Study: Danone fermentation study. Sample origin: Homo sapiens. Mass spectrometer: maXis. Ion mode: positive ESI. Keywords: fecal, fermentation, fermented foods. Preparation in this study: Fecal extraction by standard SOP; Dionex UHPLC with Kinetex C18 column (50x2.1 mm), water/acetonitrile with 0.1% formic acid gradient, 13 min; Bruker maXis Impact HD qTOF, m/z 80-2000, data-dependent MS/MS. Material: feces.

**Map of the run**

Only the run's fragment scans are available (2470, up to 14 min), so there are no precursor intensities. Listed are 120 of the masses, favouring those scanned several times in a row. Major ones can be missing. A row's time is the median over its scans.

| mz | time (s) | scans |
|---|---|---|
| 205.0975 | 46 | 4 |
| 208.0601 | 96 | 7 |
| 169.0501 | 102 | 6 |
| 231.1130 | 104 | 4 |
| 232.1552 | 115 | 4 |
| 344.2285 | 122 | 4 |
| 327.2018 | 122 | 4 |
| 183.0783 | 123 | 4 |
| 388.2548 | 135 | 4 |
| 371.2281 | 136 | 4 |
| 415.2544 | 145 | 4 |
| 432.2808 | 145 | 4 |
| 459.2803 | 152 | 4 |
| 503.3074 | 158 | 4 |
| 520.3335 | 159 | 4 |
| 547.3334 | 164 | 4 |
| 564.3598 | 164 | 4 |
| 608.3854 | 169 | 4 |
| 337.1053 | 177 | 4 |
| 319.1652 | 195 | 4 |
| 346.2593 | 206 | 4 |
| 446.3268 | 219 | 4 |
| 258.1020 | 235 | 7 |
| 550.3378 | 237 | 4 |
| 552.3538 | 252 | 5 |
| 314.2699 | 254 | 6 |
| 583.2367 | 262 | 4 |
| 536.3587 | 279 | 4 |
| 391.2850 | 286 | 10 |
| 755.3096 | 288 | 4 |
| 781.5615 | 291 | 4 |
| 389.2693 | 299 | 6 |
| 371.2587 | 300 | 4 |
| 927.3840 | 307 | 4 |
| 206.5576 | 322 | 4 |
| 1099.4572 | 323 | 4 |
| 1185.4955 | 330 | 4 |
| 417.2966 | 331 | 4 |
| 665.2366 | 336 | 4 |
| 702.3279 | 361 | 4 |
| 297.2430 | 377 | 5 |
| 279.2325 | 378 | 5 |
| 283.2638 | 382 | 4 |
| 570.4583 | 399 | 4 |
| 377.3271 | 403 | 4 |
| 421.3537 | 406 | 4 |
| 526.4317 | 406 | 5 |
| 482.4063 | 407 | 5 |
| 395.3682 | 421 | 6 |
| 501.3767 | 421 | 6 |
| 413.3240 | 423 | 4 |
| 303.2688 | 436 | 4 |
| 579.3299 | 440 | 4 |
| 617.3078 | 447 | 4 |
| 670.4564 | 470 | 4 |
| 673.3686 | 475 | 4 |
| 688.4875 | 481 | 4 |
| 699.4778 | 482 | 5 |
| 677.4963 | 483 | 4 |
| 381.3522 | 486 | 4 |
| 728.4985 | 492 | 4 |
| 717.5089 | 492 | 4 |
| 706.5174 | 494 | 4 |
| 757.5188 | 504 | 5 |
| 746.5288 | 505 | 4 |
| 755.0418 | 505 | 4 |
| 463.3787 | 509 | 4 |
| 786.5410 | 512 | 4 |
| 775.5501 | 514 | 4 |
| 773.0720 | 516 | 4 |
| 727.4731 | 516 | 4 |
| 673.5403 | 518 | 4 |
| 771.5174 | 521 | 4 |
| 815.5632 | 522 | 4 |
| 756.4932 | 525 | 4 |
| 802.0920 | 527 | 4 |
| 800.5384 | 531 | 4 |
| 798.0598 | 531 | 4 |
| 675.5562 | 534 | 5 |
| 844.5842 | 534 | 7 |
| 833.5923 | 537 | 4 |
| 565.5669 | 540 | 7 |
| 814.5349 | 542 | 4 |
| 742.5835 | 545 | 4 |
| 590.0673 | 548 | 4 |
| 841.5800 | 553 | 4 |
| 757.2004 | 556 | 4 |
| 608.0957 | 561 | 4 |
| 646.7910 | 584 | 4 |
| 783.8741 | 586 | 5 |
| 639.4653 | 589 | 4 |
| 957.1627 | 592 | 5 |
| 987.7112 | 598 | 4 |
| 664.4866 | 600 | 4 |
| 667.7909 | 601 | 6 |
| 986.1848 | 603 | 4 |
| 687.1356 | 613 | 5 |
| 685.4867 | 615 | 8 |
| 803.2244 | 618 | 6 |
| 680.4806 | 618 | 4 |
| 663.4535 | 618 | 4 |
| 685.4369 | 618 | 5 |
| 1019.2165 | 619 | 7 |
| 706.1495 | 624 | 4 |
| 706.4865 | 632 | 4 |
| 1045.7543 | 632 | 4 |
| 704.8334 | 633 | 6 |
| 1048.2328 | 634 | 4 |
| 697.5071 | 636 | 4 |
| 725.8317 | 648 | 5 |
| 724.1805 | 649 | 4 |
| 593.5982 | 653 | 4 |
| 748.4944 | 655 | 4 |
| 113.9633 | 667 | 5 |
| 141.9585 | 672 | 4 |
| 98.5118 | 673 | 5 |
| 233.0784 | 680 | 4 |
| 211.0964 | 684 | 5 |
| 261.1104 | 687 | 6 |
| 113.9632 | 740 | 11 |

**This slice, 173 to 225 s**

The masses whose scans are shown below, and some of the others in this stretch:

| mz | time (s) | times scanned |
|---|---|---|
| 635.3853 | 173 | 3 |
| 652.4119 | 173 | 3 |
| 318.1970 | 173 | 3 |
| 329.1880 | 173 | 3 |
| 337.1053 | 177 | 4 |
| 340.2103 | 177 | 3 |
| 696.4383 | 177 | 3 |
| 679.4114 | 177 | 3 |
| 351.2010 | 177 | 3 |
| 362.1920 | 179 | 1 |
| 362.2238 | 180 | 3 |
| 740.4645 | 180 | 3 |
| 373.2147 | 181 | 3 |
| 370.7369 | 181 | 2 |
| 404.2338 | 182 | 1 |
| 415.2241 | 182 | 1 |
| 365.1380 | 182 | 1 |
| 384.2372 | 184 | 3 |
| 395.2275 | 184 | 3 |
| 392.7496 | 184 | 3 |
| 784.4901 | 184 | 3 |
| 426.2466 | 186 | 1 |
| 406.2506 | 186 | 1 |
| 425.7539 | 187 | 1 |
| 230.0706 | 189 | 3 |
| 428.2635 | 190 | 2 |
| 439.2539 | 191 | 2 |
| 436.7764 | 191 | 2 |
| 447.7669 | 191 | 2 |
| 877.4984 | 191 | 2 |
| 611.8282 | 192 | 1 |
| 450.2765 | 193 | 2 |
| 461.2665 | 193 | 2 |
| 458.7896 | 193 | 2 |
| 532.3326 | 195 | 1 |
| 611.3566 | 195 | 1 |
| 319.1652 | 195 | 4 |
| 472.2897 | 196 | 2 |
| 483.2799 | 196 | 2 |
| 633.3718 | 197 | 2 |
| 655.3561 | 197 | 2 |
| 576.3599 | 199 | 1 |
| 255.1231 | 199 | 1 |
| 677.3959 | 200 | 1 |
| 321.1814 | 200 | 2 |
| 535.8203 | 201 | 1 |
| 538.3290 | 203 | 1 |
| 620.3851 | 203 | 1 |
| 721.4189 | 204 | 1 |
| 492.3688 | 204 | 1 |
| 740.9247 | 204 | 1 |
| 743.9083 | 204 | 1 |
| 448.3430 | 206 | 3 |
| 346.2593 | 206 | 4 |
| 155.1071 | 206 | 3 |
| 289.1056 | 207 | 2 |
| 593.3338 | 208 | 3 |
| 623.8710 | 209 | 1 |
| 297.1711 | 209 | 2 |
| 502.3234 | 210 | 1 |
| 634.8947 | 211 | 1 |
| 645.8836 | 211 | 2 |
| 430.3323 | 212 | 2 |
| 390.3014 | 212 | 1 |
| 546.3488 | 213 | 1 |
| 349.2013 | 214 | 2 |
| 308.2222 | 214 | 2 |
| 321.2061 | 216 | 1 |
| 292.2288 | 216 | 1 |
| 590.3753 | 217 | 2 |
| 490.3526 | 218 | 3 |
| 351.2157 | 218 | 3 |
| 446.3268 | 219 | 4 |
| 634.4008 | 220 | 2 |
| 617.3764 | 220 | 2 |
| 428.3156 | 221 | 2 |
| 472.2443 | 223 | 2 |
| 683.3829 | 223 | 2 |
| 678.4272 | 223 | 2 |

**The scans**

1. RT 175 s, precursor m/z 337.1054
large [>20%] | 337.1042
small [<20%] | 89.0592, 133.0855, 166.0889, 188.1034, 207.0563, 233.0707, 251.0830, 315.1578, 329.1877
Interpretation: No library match. Formula: undetermined. By mass alone: 133.0855 C6H13O3+, 89.0592 C4H9O2+. Often a marker: 133.0855 (polyethylene glycol unit), 89.0592 (polyethylene glycol unit); isomers are possible.

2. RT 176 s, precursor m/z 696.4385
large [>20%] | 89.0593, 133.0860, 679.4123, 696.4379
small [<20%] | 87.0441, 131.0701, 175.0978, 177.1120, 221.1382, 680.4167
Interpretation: Likely HO-PEG15-OH, OCCOCCOCCOCCOCCOCCOCCOCCOCCOCCOCCOCCOCCOCCOCCO (C30H62O16, [M+NH4]+). Class: Organooxygen compounds.
Chance of each structure for C30H62O16 [M+NH4]+:
- HO-PEG15-OH, OCCOCCOCCOCCOCCOCCOCCOCCOCCOCCOCCOCCOCCOCCOCCO (76%)
- other (24%)
Annotated peaks:
- 87.0441 C4H7O2+
- 89.0593 C4H9O2+
- 131.0701 C6H11O3+
- 133.0860 C6H13O3+
- 177.1120 C8H17O4+
- 221.1382 C10H21O5+
- 679.4123 C30H63O16+
- 696.4379 C30H66NO16+ (precursor)

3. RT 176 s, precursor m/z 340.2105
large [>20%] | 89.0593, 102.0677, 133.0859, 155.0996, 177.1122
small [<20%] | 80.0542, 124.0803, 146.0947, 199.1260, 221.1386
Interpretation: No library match. Formula: undetermined. By mass alone: 133.0859 C6H13O3+, 89.0593 C4H9O2+. Often a marker: 133.0859 (polyethylene glycol unit), 89.0593 (polyethylene glycol unit); isomers are possible.

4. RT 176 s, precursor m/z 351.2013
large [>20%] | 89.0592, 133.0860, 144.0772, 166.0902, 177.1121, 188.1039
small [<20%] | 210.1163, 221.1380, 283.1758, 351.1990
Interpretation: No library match. Formula: undetermined. By mass alone: 133.0860 C6H13O3+, 89.0592 C4H9O2+. Often a marker: 133.0860 (polyethylene glycol unit), 89.0592 (polyethylene glycol unit); isomers are possible.

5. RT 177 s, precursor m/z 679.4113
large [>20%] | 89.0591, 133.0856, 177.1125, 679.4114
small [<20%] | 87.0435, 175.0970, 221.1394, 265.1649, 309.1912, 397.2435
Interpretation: Comes out with scan 2, and together they fit one molecule, C30H62O16, as [M+NH4]+ there and [M+H]+ here. The ion is then C30H63O16+.
Annotated peaks:
- 87.0435 C4H7O2+
- 89.0591 C4H9O2+
- 133.0856 C6H13O3+
- 175.0970 C8H15O4+
- 177.1125 C8H17O4+
- 265.1649 C12H25O6+
- 309.1912 C14H29O7+
- 397.2435 C18H37O9+
- 679.4114 C30H63O16+ (precursor)

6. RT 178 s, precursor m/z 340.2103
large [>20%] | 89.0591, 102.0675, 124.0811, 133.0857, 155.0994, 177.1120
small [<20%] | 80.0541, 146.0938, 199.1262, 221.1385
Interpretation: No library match. Formula: undetermined. By mass alone: 133.0857 C6H13O3+, 89.0591 C4H9O2+. Often a marker: 133.0857 (polyethylene glycol unit), 89.0591 (polyethylene glycol unit); isomers are possible.

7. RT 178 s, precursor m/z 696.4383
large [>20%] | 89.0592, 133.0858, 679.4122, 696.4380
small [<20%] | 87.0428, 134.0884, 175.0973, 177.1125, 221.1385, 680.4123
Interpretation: Likely HO-PEG15-OH, OCCOCCOCCOCCOCCOCCOCCOCCOCCOCCOCCOCCOCCOCCOCCO (C30H62O16, [M+NH4]+). Class: Organooxygen compounds.
Chance of each structure for C30H62O16 [M+NH4]+:
- HO-PEG15-OH, OCCOCCOCCOCCOCCOCCOCCOCCOCCOCCOCCOCCOCCOCCOCCO (76%)
- other (24%)
Annotated peaks:
- 89.0592 C4H9O2+
- 133.0858 C6H13O3+
- 175.0973 C8H15O4+
- 177.1125 C8H17O4+
- 221.1385 C10H21O5+
- 679.4122 C30H63O16+
- 696.4380 C30H66NO16+ (precursor)

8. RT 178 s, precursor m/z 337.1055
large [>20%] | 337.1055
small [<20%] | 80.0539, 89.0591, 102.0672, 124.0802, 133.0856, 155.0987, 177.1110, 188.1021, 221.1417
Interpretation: Best ion formula, uncertain: C18H18NaO5+. Possibly formed in the source.

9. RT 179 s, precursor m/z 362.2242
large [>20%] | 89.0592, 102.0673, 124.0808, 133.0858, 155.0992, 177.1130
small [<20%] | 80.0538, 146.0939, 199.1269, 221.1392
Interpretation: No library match. Formula: undetermined. By mass alone: 133.0858 C6H13O3+, 89.0592 C4H9O2+. Often a marker: 133.0858 (polyethylene glycol unit), 89.0592 (polyethylene glycol unit); isomers are possible.

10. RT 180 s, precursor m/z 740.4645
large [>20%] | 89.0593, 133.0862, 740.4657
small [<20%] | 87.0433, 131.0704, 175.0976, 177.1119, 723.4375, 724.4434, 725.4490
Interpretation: Tentatively HO-PEG16-OH, OCCOCCOCCOCCOCCOCCOCCOCCOCCOCCOCCOCCOCCOCCOCCOCCO (C32H66O17, [M+NH4]+). Class: Organooxygen compounds.
Chance of each structure for C32H66O17 [M+NH4]+:
- HO-PEG16-OH, OCCOCCOCCOCCOCCOCCOCCOCCOCCOCCOCCOCCOCCOCCOCCOCCO (69%)
- other (31%)
Annotated peaks:
- 87.0433 C4H7O2+
- 89.0593 C4H9O2+
- 131.0704 C6H11O3+
- 133.0862 C6H13O3+
- 177.1119 C8H17O4+
- 723.4375 C32H67O17+
- 740.4657 C32H70NO17+ (precursor)

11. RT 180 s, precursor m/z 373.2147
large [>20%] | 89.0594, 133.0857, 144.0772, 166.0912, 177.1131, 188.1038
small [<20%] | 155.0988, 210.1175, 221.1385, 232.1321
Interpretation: Reads as magnesium adduct ion (MgC11H33N4O8+).

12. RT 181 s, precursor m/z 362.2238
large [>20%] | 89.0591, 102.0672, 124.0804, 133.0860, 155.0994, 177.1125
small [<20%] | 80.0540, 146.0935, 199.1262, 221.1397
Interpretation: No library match. Formula: undetermined. By mass alone: 133.0860 C6H13O3+, 89.0591 C4H9O2+. Often a marker: 133.0860 (polyethylene glycol unit), 89.0591 (polyethylene glycol unit); isomers are possible.

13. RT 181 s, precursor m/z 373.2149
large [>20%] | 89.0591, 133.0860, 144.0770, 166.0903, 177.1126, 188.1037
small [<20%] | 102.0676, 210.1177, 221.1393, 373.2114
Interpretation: Reads as magnesium adduct ion (MgC11H33N4O8+).

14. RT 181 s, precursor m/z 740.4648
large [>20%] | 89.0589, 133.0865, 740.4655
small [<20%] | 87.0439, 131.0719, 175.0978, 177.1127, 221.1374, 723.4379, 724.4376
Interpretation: Tentatively HO-PEG16-OH, OCCOCCOCCOCCOCCOCCOCCOCCOCCOCCOCCOCCOCCOCCOCCOCCO (C32H66O17, [M+NH4]+).
Chance of each structure for C32H66O17 [M+NH4]+:
- HO-PEG16-OH, OCCOCCOCCOCCOCCOCCOCCOCCOCCOCCOCCOCCOCCOCCOCCOCCO (69%)
- other (31%)
Annotated peaks:
- 87.0439 C4H7O2+
- 89.0589 C4H9O2+
- 133.0865 C6H13O3+
- 177.1127 C8H17O4+
- 221.1374 C10H21O5+
- 723.4379 C32H67O17+
- 740.4655 C32H70NO17+ (precursor)

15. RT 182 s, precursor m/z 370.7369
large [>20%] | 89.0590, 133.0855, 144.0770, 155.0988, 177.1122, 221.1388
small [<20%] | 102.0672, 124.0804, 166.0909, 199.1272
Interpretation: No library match. Formula: undetermined. By mass alone: 144.0770 C5H10N3O2+.

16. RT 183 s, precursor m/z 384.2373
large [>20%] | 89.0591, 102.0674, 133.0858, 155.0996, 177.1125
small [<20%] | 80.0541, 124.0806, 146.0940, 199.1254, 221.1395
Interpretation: Best ion formula, uncertain: C20H34NO6+. This scan alone may not settle the call.
Annotated peaks:
- 89.0591 C4H9O2+
- 133.0858 C6H13O3+
- 177.1125 C8H17O4+

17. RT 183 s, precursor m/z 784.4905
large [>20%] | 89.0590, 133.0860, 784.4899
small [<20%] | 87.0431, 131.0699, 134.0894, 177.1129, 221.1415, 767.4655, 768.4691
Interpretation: Likely HO-PEG17-OH, OCCOCCOCCOCCOCCOCCOCCOCCOCCOCCOCCOCCOCCOCCOCCOCCOCCO (C34H70O18, [M+NH4]+). Class: Organooxygen compounds.
Chance of each structure for C34H70O18 [M+NH4]+:
- HO-PEG17-OH, OCCOCCOCCOCCOCCOCCOCCOCCOCCOCCOCCOCCOCCOCCOCCOCCOCCO (81%)
- other (19%)
Annotated peaks:
- 87.0431 C4H7O2+
- 89.0590 C4H9O2+
- 131.0699 C6H11O3+
- 133.0860 C6H13O3+
- 177.1129 C8H17O4+
- 767.4655 C34H71O18+
- 784.4899 C34H74NO18+ (precursor)

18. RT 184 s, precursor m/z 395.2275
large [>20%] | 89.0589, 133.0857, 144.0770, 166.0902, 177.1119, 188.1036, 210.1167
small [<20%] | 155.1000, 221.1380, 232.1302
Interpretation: Best ion formula, uncertain: C17H32N4NaO5+. The call may need more than this one scan.
Annotated peaks:
- 144.0770 C5H10N3O2+
- 232.1302 C12H19NNaO2+

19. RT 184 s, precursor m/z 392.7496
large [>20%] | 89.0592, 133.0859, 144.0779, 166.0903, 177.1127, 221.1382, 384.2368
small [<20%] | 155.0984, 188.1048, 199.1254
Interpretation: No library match. Formula: undetermined. By mass alone: 133.0859 C6H13O3+, 89.0592 C4H9O2+. Often a marker: 133.0859 (polyethylene glycol unit), 89.0592 (polyethylene glycol unit); isomers are possible.

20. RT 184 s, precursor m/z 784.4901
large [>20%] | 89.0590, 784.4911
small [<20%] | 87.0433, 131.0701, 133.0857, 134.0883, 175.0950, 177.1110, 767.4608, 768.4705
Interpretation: Likely HO-PEG17-OH, OCCOCCOCCOCCOCCOCCOCCOCCOCCOCCOCCOCCOCCOCCOCCOCCOCCO (C34H70O18, [M+NH4]+). Class: Organooxygen compounds.
Chance of each structure for C34H70O18 [M+NH4]+:
- HO-PEG17-OH, OCCOCCOCCOCCOCCOCCOCCOCCOCCOCCOCCOCCOCCOCCOCCOCCOCCO (81%)
- other (19%)
Annotated peaks:
- 87.0433 C4H7O2+
- 89.0590 C4H9O2+
- 131.0701 C6H11O3+
- 133.0857 C6H13O3+
- 767.4608 C34H71O18+
- 784.4911 C34H74NO18+ (precursor)

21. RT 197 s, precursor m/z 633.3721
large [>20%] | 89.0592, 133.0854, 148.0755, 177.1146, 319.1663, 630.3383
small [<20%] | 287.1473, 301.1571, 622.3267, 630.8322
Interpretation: Best ion formula, uncertain: C28H57O15+. This scan alone may not settle the call.

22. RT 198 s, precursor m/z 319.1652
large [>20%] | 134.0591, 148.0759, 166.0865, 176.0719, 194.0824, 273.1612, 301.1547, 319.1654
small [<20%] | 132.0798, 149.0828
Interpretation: Likely formula C17H22N2O4 ([M+H]+, ion C17H23N2O4+).
Annotated peaks:
- 132.0798 C9H10N+
- 134.0591 C8H8NO+
- 148.0759 C9H10NO+
- 149.0828 C9H11NO+•
- 166.0865 C9H12NO2+
- 301.1547 C17H21N2O3+
- 319.1654 C17H23N2O4+ (precursor)

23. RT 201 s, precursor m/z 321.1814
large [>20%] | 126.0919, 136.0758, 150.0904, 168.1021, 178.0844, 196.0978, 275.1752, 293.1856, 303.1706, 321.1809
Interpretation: Likely formula C17H24N2O4 ([M+H]+, ion C17H25N2O4+).
Annotated peaks:
- 126.0919 C7H12NO+
- 136.0758 C8H10NO+
- 150.0904 C9H12NO+
- 168.1021 C9H14NO2+
- 275.1752 C16H23N2O2+
- 293.1856 C16H25N2O3+
- 303.1706 C17H23N2O3+
- 321.1809 C17H25N2O4+ (precursor)

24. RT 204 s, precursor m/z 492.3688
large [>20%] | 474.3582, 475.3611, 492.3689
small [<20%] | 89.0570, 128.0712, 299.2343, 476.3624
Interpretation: Likely formula C29H49NO5 ([M+H]+, ion C29H50NO5+). Class: Steroids and steroid derivatives.
Annotated peaks:
- 128.0712 C6H10NO2+
- 474.3582 C29H48NO4+
- 492.3689 C29H50NO5+ (precursor)

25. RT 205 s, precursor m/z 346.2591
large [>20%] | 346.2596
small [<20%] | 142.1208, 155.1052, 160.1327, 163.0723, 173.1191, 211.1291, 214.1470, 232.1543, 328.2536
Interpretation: Best ion formula, uncertain: C18H36NO5+.

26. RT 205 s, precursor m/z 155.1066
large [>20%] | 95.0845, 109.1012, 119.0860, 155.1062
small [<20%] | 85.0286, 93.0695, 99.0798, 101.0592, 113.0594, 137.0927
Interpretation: Likely formula C9H14O2 ([M+H]+, ion C9H15O2+). Class: Lactones. This scan alone may not settle the call.
Chance of each structure for C9H14O2 [M+H]+:
- Octahydrocoumarin, trans-(-)-, O=C1CCC2CCCCC2O1 (30%)
- 5-pent-1-enyloxolan-2-one, CCCC=CC1CCC(=O)O1 (16%)
- 5-(3-methylbut-1-enyl)oxolan-2-one, CC(C)C=CC1CCC(=O)O1 (4%)
- 5-(2,2-dimethylcyclopropyl)oxolan-2-one, CC1(C)CC1C1CCC(=O)O1 (3%)
- other (47%)
Annotated peaks:
- 85.0286 C4H5O2+
- 93.0695 C7H9+
- 99.0798 C6H11O+
- 101.0592 C5H9O2+
- 109.1012 C8H13+
- 113.0594 C6H9O2+
- 119.0860 C9H11+
- 155.1062 C9H15O2+ (precursor)

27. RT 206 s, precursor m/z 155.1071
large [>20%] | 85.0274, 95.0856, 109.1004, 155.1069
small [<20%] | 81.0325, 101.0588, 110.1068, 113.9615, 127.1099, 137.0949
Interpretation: Composition C9H15O2+; not identified further. This scan alone may not settle the call.
Chance of each structure for C9H14O2 [M+H]+:
- Octahydrocoumarin, trans-(-)-, O=C1CCC2CCCCC2O1 (22%)
- 5-(1-methylcyclobutyl)oxolan-2-one, CC1(C2CCC(=O)O2)CCC1 (10%)
- 5-(3-methylbut-2-enyl)oxolan-2-one, CC(C)=CCC1CCC(=O)O1 (8%)
- 5-[(Z)-pent-2-enyl]oxolan-2-one, CCC=CCC1CCC(=O)O1 (4%)
- other (56%)
Annotated peaks:
- 81.0325 C5H5O+
- 85.0274 C4H5O2+
- 95.0856 C7H11+
- 101.0588 C5H9O2+
- 109.1004 C8H13+
- 155.1069 C9H15O2+ (precursor)

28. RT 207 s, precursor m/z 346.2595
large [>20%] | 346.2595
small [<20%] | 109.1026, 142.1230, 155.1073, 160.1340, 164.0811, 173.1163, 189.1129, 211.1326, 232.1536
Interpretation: Best ion formula, uncertain: C18H36NO5+. This scan alone may not settle the call.
Annotated peaks:
- 142.1230 C8H16NO+
- 155.1073 C9H15O2+
- 160.1340 C8H18NO2+
- 173.1163 C9H17O3+
- 189.1129 C9H17O4+
- 232.1536 C11H22NO4+
- 346.2595 C18H36NO5+ (precursor)

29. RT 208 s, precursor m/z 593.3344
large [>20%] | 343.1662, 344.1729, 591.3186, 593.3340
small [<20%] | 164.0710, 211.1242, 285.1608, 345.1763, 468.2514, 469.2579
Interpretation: Likely formula C33H44N4O6 ([M+H]+, ion C33H45N4O6+). Class: Tetrapyrroles and derivatives.
Chance of each structure for C33H44N4O6 [M+H]+:
- CCC1=C(C)C(=O)NC1CC1=NC(=Cc2[nH]c(CC3NC(=O)C(CC)C3C)c(C)c2CCC(=O)O)C(CCC(=O)O)=C1C (in silico) (12%)
- CCC=C(C)C(Cc1[nH]c(C=C2N=C(CC3NC(=O)C(C)=C3CC)C(C)=C2CCC(=O)O)c(CCC(=O)O)c1C)NC=O (4%)
- other (84%)
Annotated peaks:
- 164.0710 C9H10NO2+
- 343.1662 C19H23N2O4+
- 344.1729 C19H24N2O4+•
- 468.2514 C31H34NO3+
- 469.2579 C28H37O6+
- 593.3340 C33H45N4O6+ (precursor)

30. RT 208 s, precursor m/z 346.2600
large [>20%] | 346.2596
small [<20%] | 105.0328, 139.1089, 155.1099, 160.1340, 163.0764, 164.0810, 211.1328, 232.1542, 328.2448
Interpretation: Best ion formula, uncertain: C18H36NO5+. This scan alone may not settle the call.

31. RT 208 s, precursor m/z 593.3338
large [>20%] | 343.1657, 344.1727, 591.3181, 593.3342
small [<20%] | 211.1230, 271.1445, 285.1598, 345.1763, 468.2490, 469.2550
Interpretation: Likely formula C33H44N4O6 ([M+H]+, ion C33H45N4O6+). Class: Tetrapyrroles and derivatives.
Chance of each structure for C33H44N4O6 [M+H]+:
- CCC1=C(C)C(=O)NC1CC1=NC(=Cc2[nH]c(CC3NC(=O)C(CC)C3C)c(C)c2CCC(=O)O)C(CCC(=O)O)=C1C (in silico) (12%)
- CCC=C(C)C(Cc1[nH]c(C=C2N=C(CC3NC(=O)C(C)=C3CC)C(C)=C2CCC(=O)O)c(CCC(=O)O)c1C)NC=O (4%)
- other (84%)
Annotated peaks:
- 211.1230 C14H15N2+
- 271.1445 C16H19N2O2+
- 285.1598 C17H21N2O2+
- 343.1657 C19H23N2O4+
- 344.1727 C19H24N2O4+•
- 468.2490 C26H34N3O5+
- 593.3342 C33H45N4O6+ (precursor)

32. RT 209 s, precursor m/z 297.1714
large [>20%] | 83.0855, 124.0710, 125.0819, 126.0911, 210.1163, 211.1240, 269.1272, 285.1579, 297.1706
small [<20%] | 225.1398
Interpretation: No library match. Formula: undetermined. By mass alone: 126.0911 C7H12NO+, 125.0819 C5H9N4+, 83.0855 C6H11+.

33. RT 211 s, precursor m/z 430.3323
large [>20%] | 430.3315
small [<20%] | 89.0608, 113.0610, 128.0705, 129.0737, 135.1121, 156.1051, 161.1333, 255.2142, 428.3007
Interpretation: Composition C27H44NO3+; not identified further.

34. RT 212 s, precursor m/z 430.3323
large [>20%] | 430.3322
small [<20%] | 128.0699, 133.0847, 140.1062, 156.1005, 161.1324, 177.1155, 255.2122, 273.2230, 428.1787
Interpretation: Composition C27H44NO3+; not identified further.
Annotated peaks:
- 128.0699 C6H10NO2+
- 140.1062 C8H14NO+
- 161.1324 C12H17+
- 430.3322 C27H44NO3+ (precursor)

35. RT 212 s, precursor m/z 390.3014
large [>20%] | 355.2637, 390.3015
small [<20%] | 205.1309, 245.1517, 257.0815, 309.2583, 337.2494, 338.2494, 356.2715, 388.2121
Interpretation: Best ion formula, uncertain: C24H40NO3+.

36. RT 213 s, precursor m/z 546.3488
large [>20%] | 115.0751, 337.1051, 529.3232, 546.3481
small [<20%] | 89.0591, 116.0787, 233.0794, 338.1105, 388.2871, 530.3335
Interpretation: Best ion formula, uncertain: C24H52NO12+. This ion alone may not settle the call.

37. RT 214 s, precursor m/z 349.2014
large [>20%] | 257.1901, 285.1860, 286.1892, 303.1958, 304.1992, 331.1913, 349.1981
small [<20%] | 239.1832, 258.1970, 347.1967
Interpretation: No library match. Formula: undetermined. Neutral losses: H2O to 331.1913, CH2O2 to 303.1958, CH2O2 + H2O to 285.1860.

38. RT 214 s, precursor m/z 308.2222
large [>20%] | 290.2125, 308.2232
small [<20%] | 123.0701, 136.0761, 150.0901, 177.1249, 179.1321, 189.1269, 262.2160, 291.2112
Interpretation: Likely formula C18H29NO3 ([M+H]+, ion C18H30NO3+).
Chance of each structure for C18H29NO3 [M+H]+:
- O=C(O)CC1(CN2CC3(CCCCC3)CC2=O)CCCCC1 (31%)
- other (69%)
Annotated peaks:
- 136.0761 C8H10NO+
- 189.1269 C13H17O+
- 262.2160 C17H28NO+
- 290.2125 C18H28NO2+
- 308.2232 C18H30NO3+ (precursor)

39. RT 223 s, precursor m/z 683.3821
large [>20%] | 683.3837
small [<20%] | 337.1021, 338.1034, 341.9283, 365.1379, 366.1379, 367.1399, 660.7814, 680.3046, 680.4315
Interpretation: Best ion formula, uncertain: C30H60NaO15+. This ion alone may not settle the call.

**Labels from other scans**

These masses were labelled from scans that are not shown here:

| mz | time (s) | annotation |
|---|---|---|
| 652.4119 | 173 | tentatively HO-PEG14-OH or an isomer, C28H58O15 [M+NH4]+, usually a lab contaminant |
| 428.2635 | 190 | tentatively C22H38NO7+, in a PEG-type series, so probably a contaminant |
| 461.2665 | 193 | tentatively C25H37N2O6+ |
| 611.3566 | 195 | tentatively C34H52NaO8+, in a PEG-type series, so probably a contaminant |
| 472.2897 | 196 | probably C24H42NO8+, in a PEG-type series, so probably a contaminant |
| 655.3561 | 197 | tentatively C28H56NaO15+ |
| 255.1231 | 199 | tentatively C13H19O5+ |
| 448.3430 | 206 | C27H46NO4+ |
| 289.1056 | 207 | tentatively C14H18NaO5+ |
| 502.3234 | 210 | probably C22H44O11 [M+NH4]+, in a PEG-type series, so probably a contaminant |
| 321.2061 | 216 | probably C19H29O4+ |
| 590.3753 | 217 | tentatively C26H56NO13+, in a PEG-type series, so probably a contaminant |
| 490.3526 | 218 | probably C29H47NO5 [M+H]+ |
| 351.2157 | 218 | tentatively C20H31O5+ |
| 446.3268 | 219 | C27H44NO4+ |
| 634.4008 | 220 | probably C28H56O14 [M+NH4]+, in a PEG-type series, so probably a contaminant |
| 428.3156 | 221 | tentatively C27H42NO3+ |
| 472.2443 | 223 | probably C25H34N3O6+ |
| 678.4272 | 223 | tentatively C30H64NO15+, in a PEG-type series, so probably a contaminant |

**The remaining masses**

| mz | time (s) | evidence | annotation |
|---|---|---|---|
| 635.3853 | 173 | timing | probably [M+H]+ of the molecule that gives 652.4119 (tentatively HO-PEG14-OH or an isomer), usually a lab contaminant |
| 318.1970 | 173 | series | likely a PEG-type polymer or detergent, one of a series 44.026 Da apart in neutral mass |
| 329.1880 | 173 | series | likely a PEG-type polymer or detergent, one of a series 44.026 Da apart in neutral mass |
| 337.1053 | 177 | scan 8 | tentatively C18H18NaO5+ |
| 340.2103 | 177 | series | likely a PEG-type polymer or detergent, one of a series 44.026 Da apart in neutral mass |
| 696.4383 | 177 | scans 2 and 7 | likely HO-PEG15-OH, C30H62O16 [M+NH4]+, usually a lab contaminant |
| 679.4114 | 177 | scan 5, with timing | probably [M+H]+ of the molecule that gives 696.4383 (likely HO-PEG15-OH), usually a lab contaminant |
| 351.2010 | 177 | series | likely a PEG-type polymer or detergent, one of a series 44.026 Da apart in neutral mass |
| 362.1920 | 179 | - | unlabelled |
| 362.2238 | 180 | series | likely a PEG-type polymer or detergent, one of a series 44.026 Da apart in neutral mass |
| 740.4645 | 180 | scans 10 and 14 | tentatively HO-PEG16-OH, C32H66O17 [M+NH4]+, usually a lab contaminant |
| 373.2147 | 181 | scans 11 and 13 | probably a magnesium adduct ion, in a PEG-type series, so probably a contaminant |
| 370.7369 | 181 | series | likely a PEG-type polymer or detergent, one of a series 44.026 Da apart in neutral mass |
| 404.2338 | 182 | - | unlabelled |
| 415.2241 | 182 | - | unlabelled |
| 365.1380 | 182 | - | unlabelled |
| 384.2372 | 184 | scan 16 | tentatively C20H34NO6+, in a PEG-type series, so probably a contaminant |
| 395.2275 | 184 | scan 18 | tentatively C17H32N4NaO5+ |
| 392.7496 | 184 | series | likely a PEG-type polymer or detergent, one of a series 44.026 Da apart in neutral mass |
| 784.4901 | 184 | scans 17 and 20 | likely HO-PEG17-OH, C34H70O18 [M+NH4]+, usually a lab contaminant |
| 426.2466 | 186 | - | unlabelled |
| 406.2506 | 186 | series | likely a PEG-type polymer or detergent, one of a series 44.026 Da apart in neutral mass |
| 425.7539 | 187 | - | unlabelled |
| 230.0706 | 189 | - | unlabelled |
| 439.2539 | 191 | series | likely a PEG-type polymer or detergent, one of a series 44.026 Da apart in neutral mass |
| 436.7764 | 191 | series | likely a PEG-type polymer or detergent, one of a series 44.026 Da apart in neutral mass |
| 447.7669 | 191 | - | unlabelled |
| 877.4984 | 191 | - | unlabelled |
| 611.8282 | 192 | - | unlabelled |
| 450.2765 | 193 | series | likely a PEG-type polymer or detergent, one of a series 44.026 Da apart in neutral mass |
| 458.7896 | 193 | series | likely a PEG-type polymer or detergent, one of a series 44.026 Da apart in neutral mass |
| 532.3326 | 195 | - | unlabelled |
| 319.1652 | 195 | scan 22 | probably C17H22N2O4 [M+H]+ |
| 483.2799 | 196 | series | likely a PEG-type polymer or detergent, one of a series 44.026 Da apart in neutral mass |
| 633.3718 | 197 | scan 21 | tentatively C28H57O15+, in a PEG-type series, so probably a contaminant |
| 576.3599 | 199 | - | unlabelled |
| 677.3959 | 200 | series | likely a PEG-type polymer or detergent, one of a series 44.026 Da apart in neutral mass |
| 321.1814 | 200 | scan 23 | probably C17H24N2O4 [M+H]+ |
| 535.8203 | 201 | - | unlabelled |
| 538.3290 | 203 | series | likely a PEG-type polymer or detergent, one of a series 44.026 Da apart in neutral mass |
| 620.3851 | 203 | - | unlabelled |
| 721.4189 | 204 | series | likely a PEG-type polymer or detergent, one of a series 44.026 Da apart in neutral mass |
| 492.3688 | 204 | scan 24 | probably C29H49NO5 [M+H]+ |
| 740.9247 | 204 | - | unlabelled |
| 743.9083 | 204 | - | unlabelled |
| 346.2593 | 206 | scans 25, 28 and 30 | tentatively C18H36NO5+ |
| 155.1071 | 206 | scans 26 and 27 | probably C9H14O2 [M+H]+ |
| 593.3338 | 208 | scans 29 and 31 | probably C33H44N4O6 [M+H]+ |
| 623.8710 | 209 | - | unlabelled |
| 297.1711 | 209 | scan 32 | unlabelled |
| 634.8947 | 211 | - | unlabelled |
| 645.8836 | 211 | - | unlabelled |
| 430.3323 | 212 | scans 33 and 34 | probably C27H44NO3+ |
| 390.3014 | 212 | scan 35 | tentatively C24H40NO3+ |
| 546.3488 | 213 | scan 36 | tentatively C24H52NO12+, in a PEG-type series, so probably a contaminant |
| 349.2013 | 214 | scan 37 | unlabelled |
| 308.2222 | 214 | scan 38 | probably C18H29NO3 [M+H]+ |
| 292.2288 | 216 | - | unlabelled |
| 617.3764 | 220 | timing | probably [M+H]+ of the molecule that gives 634.4008 (C28H56O14), in a PEG-type series, so probably a contaminant |
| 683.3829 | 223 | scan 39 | tentatively C30H60NaO15+ |

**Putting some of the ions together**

- At 173 s, 2 masses probably come from one molecule, tentatively HO-PEG14-OH or an isomer (C28H58O15), usually a lab contaminant: 652.4119 [M+NH4]+ and 635.3853 [M+H]+.
- At 177 s, 2 masses probably come from one molecule, likely HO-PEG15-OH (C30H62O16), usually a lab contaminant: 696.4383 [M+NH4]+ and 679.4114 [M+H]+.
- At 220 s, 2 masses probably come from one molecule, C28H56O14, in a PEG-type series, so probably a contaminant: 634.4008 [M+NH4]+ and 617.3764 [M+H]+.